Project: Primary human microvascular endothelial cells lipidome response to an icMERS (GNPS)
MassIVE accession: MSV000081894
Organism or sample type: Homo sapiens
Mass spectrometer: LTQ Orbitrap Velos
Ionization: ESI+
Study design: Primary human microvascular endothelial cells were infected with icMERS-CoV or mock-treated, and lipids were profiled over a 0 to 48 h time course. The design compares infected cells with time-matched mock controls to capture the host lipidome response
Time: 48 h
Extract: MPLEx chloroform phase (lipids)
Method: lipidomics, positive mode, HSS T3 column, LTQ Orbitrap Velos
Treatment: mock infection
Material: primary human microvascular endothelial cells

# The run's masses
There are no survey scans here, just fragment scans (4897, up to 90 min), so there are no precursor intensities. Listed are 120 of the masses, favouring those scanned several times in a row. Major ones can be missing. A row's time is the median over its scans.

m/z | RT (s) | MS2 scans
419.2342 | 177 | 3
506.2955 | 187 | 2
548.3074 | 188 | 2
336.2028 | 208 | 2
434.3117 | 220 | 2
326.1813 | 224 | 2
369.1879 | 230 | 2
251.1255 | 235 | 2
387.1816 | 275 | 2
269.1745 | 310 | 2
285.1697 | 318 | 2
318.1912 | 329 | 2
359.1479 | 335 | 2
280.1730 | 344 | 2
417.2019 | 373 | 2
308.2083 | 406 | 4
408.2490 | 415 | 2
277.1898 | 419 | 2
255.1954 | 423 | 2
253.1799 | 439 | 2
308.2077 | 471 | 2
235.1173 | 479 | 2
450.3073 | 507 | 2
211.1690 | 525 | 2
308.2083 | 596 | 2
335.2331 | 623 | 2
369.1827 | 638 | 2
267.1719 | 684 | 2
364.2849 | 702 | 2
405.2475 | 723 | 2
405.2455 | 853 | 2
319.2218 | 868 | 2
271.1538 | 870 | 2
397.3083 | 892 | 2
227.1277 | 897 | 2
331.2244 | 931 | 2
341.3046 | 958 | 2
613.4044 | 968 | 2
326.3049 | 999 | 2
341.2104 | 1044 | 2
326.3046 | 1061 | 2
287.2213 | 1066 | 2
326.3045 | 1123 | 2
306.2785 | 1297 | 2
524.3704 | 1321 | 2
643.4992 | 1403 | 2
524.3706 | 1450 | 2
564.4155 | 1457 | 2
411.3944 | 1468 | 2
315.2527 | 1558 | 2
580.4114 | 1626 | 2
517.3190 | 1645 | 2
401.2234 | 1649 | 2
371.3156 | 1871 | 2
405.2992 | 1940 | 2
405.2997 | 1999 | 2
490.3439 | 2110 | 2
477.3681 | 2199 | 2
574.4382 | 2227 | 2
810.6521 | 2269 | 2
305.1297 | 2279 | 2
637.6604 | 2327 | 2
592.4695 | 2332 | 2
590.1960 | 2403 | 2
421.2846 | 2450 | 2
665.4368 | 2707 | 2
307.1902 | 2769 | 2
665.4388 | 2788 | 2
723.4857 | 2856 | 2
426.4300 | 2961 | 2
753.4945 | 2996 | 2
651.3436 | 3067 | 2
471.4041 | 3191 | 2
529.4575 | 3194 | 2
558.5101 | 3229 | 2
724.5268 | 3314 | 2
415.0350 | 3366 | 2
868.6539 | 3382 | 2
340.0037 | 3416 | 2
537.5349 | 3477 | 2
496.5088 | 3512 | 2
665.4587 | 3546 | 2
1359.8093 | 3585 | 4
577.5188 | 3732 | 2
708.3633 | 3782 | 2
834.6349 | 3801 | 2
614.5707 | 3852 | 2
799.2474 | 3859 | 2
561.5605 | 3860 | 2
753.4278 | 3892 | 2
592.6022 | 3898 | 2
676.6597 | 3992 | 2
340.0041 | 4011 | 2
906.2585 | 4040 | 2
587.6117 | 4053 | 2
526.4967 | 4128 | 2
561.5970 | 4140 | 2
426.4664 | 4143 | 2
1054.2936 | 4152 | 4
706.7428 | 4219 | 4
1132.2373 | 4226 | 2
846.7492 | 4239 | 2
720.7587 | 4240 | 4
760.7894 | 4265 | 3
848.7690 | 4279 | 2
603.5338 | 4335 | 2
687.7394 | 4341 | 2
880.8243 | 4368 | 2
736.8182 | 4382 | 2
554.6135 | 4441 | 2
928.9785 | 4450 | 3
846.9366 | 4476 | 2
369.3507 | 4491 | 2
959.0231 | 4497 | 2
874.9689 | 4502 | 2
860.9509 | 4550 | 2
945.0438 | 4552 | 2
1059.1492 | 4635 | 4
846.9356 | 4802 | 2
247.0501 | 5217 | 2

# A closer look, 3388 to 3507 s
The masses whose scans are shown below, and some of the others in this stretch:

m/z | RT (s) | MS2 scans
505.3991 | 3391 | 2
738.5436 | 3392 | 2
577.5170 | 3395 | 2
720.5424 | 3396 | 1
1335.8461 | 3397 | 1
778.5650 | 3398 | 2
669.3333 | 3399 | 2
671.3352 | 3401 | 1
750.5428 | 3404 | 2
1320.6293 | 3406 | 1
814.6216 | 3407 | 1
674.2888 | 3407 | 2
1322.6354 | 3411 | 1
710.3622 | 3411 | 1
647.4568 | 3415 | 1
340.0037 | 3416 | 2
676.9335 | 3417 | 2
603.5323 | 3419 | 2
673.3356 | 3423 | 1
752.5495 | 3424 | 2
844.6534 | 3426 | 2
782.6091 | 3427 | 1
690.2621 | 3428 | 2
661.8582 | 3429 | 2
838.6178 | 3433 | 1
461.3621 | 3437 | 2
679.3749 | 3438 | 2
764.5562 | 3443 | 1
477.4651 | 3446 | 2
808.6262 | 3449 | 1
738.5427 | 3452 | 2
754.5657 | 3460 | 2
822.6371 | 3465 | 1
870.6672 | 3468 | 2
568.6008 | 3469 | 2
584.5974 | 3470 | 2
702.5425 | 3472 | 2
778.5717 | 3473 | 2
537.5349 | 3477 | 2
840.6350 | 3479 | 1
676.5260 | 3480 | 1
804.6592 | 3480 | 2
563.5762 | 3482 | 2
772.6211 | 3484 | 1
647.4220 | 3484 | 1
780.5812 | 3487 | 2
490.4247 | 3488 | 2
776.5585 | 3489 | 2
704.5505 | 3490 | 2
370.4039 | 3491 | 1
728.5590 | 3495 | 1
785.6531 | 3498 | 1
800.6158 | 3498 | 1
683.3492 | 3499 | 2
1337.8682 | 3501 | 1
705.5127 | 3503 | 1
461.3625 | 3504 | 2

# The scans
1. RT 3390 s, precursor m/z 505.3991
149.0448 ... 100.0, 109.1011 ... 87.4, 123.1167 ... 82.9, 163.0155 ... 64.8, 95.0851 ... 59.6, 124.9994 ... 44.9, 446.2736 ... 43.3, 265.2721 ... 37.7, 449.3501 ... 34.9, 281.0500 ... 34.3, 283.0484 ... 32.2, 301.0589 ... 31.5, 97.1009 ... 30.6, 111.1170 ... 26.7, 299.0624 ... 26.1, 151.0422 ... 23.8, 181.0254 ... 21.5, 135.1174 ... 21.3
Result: Fragments with one fitting formula: 123.1167 C9H15+, 111.1170 C8H15+, 109.1011 C8H13+, 97.1009 C7H13+, 95.0851 C7H11+. No formula scored well. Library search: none.

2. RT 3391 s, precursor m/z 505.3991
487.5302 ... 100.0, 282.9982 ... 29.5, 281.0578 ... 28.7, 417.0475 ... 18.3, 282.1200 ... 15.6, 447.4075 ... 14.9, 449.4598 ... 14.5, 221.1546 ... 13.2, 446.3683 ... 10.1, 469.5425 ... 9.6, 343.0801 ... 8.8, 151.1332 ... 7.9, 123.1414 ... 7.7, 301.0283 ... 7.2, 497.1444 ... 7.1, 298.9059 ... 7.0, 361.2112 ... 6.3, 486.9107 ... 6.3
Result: Reads as siloxane background ion. This scan alone may not settle the call.

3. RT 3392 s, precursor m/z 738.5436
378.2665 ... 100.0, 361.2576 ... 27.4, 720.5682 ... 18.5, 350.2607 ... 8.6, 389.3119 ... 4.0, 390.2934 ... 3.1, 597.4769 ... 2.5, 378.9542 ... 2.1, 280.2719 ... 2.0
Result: The ion is C42H77NO7P+. This scan alone may not settle the call.

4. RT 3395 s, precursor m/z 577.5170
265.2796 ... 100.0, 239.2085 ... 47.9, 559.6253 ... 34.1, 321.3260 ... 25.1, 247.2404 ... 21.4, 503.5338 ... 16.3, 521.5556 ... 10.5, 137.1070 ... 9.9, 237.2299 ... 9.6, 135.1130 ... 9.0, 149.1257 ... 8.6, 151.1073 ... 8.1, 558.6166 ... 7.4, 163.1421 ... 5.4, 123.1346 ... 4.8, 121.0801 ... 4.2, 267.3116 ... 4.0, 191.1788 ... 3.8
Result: The ion is C37H69O4+. This scan alone may not settle the call. Some main peaks are unassigned, so the spectrum may be mixed.

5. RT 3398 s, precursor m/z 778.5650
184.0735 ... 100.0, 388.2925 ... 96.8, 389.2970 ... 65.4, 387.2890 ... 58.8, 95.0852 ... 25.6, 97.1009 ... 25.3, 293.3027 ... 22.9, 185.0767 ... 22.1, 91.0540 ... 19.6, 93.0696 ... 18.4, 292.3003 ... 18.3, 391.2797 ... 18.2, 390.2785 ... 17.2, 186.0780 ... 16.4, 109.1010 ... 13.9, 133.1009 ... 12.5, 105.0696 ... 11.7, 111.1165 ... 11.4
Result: Fragments with one fitting formula: 109.1010 C8H13+, 97.1009 C7H13+, 95.0852 C7H11+, 93.0696 C7H9+, 91.0540 C7H7+. Often a marker: 91.0540 (benzyl or tropylium); isomers are possible. No formula scored well. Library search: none.

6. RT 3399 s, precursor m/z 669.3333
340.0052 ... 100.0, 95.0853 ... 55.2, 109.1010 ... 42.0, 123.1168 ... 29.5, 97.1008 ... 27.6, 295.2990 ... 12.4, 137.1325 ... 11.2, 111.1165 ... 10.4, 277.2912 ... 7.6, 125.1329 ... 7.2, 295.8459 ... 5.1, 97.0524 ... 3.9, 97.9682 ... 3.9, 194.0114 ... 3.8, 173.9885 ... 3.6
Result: Fragments with one fitting formula: 137.1325 C10H17+, 123.1168 C9H15+, 109.1010 C8H13+, 97.1008 C7H13+, 95.0853 C7H11+. No formula scored well. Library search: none.

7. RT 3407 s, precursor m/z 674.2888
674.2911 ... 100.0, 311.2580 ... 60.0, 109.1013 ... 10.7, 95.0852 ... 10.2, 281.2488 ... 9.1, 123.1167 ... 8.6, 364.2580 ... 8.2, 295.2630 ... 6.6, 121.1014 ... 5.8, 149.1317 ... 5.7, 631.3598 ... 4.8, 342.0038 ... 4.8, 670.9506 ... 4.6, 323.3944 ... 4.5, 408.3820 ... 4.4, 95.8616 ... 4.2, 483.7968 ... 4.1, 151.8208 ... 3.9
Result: Fragments with one fitting formula: 149.1317 C11H17+, 123.1167 C9H15+, 121.1014 C9H13+, 109.1013 C8H13+, 95.0852 C7H11+. No formula scored well. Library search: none.

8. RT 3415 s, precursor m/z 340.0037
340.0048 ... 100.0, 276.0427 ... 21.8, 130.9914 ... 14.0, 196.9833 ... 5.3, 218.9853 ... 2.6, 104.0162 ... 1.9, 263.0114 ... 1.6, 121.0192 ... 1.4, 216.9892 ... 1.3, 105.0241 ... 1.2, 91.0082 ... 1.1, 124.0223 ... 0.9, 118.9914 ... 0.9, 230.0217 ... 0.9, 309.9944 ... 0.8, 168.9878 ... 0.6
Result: Candidate ion formulas, none certain: C12H10N3O5S2+, score 0.08. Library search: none.

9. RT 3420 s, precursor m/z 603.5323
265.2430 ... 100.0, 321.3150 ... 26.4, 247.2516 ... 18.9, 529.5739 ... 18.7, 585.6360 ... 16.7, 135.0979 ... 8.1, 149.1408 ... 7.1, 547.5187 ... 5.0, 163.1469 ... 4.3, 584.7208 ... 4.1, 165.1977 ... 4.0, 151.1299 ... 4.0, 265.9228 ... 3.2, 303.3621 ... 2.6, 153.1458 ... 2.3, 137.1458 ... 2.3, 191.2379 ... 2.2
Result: The ion is C39H71O4+. This scan alone may not settle the call. Some main peaks are unassigned, so the spectrum may be mixed.

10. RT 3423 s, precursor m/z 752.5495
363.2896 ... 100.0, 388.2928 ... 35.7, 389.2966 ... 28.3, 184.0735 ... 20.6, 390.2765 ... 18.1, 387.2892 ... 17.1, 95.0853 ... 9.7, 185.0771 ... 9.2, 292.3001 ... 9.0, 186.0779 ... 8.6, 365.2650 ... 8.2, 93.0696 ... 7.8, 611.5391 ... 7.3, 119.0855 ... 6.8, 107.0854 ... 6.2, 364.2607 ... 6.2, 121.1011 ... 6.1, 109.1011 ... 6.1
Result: Fragments with one fitting formula: 121.1011 C9H13+, 119.0855 C9H11+, 107.0854 C8H11+, 95.0853 C7H11+, 93.0696 C7H9+. No formula scored well. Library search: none.

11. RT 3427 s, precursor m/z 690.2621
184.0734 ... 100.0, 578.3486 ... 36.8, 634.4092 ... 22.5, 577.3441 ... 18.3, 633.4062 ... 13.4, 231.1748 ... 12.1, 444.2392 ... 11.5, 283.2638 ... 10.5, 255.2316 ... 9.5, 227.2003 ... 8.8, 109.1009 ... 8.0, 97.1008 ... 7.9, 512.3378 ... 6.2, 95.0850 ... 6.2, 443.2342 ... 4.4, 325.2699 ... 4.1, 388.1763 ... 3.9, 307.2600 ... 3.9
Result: Fragments with one fitting formula: 109.1009 C8H13+, 97.1008 C7H13+, 95.0850 C7H11+. No formula scored well. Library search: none.

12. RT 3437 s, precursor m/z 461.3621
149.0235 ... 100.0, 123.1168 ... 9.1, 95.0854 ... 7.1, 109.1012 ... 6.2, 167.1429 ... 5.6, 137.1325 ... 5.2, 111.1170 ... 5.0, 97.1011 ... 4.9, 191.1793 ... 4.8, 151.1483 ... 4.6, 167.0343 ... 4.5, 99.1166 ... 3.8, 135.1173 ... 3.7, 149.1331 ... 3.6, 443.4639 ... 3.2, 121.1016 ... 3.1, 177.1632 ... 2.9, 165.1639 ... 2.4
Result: C29H49O4+; most likely C29H48O4 as [M+H]+. No structure assigned.
Possible structures for C29H48O4 [M+H]+ (probability): 19% 1-O-decyl 2-O-undecyl benzene-1,2-dicarboxylate, CCCCCCCCCCCOC(=O)c1ccccc1C(=O)OCCCCCCCCCC; 7% 2-henicosoxycarbonylbenzoic acid, CCCCCCCCCCCCCCCCCCCCCOC(=O)c1ccccc1C(=O)O; 3% 1-O-decyl 2-O-(9-methyldecyl) benzene-1,2-dicarboxylate, CCCCCCCCCCOC(=O)c1ccccc1C(=O)OCCCCCCCCC(C)C; 71% something else

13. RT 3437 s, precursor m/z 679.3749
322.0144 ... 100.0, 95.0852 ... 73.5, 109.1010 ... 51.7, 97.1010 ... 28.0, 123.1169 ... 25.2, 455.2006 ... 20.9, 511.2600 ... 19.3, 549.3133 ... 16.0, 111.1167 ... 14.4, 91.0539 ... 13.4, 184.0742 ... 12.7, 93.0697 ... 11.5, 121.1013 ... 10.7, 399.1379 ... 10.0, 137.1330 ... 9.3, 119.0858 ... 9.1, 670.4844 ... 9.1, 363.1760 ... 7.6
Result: Fragments with one fitting formula: 123.1169 C9H15+, 111.1167 C8H15+, 109.1010 C8H13+, 97.1010 C7H13+, 95.0852 C7H11+. No formula scored well. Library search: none.

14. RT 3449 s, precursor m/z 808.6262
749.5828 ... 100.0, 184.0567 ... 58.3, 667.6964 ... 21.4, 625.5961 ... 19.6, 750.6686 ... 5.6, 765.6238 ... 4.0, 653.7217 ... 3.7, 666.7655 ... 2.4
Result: Tentative composition C47H87NO7P+. This scan alone may not settle the call.

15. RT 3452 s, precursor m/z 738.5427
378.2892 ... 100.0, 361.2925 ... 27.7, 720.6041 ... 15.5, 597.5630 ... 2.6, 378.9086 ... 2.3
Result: The ion is C42H77NO7P+. This scan alone may not settle the call.

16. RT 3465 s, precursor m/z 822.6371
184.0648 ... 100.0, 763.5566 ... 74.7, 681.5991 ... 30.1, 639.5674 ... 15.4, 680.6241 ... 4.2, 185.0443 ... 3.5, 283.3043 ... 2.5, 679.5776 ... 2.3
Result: Tentative composition C48H89NO7P+. This scan alone may not settle the call.

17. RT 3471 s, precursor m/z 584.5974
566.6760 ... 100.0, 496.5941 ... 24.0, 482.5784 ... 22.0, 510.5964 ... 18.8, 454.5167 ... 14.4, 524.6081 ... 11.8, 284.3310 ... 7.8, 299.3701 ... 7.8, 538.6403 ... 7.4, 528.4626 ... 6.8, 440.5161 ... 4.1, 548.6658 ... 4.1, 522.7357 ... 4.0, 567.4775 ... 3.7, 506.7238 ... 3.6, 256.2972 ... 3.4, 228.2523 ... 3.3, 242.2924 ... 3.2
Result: Reads as inorganic or metal-containing ion.

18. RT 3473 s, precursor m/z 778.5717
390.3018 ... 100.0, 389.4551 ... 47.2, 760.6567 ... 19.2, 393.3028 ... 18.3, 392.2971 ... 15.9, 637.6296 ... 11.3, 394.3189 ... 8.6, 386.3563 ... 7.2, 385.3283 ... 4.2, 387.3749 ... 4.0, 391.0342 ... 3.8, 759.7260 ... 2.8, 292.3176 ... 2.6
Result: The ion is C45H81NO7P+. This scan alone may not settle the call.

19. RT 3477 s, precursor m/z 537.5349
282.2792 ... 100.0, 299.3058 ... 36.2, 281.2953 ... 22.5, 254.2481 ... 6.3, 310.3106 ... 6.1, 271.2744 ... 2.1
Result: Fragment formulas: 299.3058 C18H39N2O+, 282.2792 C18H36NO+, 281.2953 C18H37N2+. Tentatively N-[2-(hexadecanoylamino)ethyl]hexadecanamide, CCCCCCCCCCCCCCCC(=O)NCCNC(=O)CCCCCCCCCCCCCCC or a related isomer (C34H68N2O2, [M+H]+).

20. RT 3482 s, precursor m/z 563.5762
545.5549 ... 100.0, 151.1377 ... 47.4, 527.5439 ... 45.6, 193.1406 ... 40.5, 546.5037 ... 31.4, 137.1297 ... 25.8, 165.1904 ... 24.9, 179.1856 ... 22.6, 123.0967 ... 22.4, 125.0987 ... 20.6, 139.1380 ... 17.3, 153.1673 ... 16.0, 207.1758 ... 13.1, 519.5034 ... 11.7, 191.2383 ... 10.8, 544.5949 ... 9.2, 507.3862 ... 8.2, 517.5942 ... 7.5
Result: The ion is C38H75O2+. This scan alone may not settle the call. Some main peaks are unassigned, so the spectrum may be mixed.

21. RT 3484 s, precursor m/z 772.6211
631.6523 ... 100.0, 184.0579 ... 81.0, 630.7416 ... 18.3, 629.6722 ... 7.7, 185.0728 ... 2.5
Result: Tentative composition C44H87NO7P+. This scan alone may not settle the call.

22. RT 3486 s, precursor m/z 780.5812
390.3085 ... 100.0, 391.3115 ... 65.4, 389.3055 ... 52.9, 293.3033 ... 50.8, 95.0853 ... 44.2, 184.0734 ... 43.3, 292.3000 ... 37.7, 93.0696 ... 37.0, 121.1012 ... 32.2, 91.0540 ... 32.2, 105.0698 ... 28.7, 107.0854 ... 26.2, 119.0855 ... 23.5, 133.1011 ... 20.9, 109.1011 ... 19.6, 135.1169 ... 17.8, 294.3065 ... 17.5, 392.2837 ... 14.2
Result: Fragments with one fitting formula: 121.1012 C9H13+, 105.0698 C8H9+, 95.0853 C7H11+, 93.0696 C7H9+, 91.0540 C7H7+. Often a marker: 91.0540 (benzyl or tropylium); isomers are possible. No formula scored well. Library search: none.

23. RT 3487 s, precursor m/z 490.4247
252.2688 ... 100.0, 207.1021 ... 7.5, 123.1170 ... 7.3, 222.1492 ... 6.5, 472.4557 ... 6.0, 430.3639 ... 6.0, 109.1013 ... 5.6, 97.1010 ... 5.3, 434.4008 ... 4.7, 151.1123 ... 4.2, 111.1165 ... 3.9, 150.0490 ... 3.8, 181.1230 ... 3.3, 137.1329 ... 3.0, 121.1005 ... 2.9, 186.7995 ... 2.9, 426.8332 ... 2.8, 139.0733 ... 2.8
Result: Tentative composition C31H56NO3+. This scan alone may not settle the call.
Possible structures for C31H52O3 [M+NH4]+ (probability): 26% alpha-TOCHOPHERYL ACETATE, CC(=O)Oc1c(C)c(C)c2c(c1C)CCC(C)(CCCC(C)CCCC(C)CCCC(C)C)O2; 74% something else

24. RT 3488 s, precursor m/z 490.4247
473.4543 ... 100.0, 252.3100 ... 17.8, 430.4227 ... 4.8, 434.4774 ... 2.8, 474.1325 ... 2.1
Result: Tentative composition C31H56NO3+. Some main peaks are unassigned, so the spectrum may be mixed.

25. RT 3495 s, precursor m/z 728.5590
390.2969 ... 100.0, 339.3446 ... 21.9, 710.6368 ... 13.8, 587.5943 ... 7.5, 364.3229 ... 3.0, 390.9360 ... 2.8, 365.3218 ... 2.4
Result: Tentative composition C41H79NO7P+. This scan alone may not settle the call.

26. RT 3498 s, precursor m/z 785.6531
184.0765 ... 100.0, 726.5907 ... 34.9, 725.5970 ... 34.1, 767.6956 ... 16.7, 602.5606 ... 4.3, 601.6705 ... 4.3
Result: Assigned ions: 725.5970 C42H82N2O5P+, 184.0765 C12H10NO+. C45H90N2O6P+; most likely C45H89N2O6P as [M+H]+. No structure assigned.

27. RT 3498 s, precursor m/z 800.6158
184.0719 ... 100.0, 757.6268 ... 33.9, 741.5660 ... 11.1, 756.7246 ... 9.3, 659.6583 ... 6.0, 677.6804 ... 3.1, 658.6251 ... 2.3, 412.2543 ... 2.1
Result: The ion is C45H87NO8P+. This scan alone may not settle the call.

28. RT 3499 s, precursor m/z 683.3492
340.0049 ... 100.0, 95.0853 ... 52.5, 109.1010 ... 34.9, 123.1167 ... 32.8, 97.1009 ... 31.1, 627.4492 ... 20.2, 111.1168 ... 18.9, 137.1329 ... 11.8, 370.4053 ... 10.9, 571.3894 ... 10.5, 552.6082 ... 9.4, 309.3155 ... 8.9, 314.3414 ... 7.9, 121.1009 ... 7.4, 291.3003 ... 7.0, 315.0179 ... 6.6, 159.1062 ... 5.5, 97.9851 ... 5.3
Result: Fragments with one fitting formula: 123.1167 C9H15+, 111.1168 C8H15+, 109.1010 C8H13+, 97.1009 C7H13+, 95.0853 C7H11+. No formula scored well. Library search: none.

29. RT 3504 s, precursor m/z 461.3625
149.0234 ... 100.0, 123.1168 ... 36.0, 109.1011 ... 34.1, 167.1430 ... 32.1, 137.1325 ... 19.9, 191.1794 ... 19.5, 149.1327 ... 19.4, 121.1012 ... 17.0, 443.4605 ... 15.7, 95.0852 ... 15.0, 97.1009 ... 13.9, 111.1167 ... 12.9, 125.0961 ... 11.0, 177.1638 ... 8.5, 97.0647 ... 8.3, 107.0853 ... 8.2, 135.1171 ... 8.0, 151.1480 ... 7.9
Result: C29H49O4+; most likely C29H48O4 as [M+H]+. No structure assigned.

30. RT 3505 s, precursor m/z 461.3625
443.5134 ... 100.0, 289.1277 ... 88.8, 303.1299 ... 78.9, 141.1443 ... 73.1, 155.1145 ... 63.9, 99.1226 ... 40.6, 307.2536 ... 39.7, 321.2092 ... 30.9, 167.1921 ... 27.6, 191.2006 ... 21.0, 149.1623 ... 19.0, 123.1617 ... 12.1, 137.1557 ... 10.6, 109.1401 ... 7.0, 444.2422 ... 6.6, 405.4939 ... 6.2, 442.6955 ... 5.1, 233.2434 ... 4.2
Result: The ion is C29H49O4+. This scan alone may not settle the call. Some main peaks are unassigned, so the spectrum may be mixed.

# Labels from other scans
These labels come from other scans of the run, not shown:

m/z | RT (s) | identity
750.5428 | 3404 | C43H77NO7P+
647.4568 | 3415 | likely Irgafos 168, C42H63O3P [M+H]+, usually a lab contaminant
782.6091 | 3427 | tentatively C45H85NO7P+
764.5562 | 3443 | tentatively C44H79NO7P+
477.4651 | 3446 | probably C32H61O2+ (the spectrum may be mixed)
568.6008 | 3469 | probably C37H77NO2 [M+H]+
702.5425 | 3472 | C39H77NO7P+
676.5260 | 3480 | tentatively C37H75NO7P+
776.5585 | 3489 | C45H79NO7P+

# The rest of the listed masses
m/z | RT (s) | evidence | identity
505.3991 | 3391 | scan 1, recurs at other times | unlabelled (perhaps background, or a peak's tail)
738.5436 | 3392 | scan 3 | probably C42H77NO7P+
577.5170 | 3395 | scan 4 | probably C37H69O4+ (the spectrum may be mixed)
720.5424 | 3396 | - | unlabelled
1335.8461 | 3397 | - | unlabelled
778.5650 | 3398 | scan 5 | unlabelled
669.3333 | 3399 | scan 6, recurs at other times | unlabelled (perhaps background, or a peak's tail)
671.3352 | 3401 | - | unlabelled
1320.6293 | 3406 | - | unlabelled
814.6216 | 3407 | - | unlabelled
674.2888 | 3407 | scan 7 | unlabelled
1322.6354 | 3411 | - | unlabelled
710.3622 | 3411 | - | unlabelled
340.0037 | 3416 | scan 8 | unlabelled
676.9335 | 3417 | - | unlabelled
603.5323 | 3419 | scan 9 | probably C39H71O4+ (the spectrum may be mixed)
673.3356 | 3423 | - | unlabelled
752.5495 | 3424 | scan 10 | unlabelled
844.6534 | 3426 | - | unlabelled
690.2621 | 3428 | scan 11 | unlabelled
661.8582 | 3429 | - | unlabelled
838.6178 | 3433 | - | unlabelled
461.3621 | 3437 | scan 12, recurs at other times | probably C29H48O4 [M+H]+ (perhaps background, or a peak's tail)
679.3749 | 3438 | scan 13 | unlabelled
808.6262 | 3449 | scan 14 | tentatively C47H87NO7P+
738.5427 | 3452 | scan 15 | probably C42H77NO7P+
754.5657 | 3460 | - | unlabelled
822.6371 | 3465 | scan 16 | tentatively C48H89NO7P+
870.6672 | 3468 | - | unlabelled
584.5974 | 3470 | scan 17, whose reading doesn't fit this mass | unlabelled
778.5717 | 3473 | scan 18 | probably C45H81NO7P+
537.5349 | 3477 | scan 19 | tentatively N-[2-(hexadecanoylamino)ethyl]hexadecanamide or an isomer, C34H68N2O2 [M+H]+, usually a lab contaminant
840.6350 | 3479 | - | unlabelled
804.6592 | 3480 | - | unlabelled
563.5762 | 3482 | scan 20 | probably C38H75O2+ (the spectrum may be mixed)
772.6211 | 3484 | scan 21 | tentatively C44H87NO7P+
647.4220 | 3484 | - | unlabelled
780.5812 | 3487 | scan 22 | unlabelled
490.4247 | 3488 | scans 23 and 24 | tentatively C31H56NO3+
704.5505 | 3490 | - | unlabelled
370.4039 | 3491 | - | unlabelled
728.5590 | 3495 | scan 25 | tentatively C41H79NO7P+
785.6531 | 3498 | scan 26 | probably C45H89N2O6P [M+H]+
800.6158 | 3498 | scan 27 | probably C45H87NO8P+
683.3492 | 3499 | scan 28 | unlabelled
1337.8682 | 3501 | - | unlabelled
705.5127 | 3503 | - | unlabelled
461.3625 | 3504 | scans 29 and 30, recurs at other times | probably C29H48O4 [M+H]+ (perhaps background, or a peak's tail)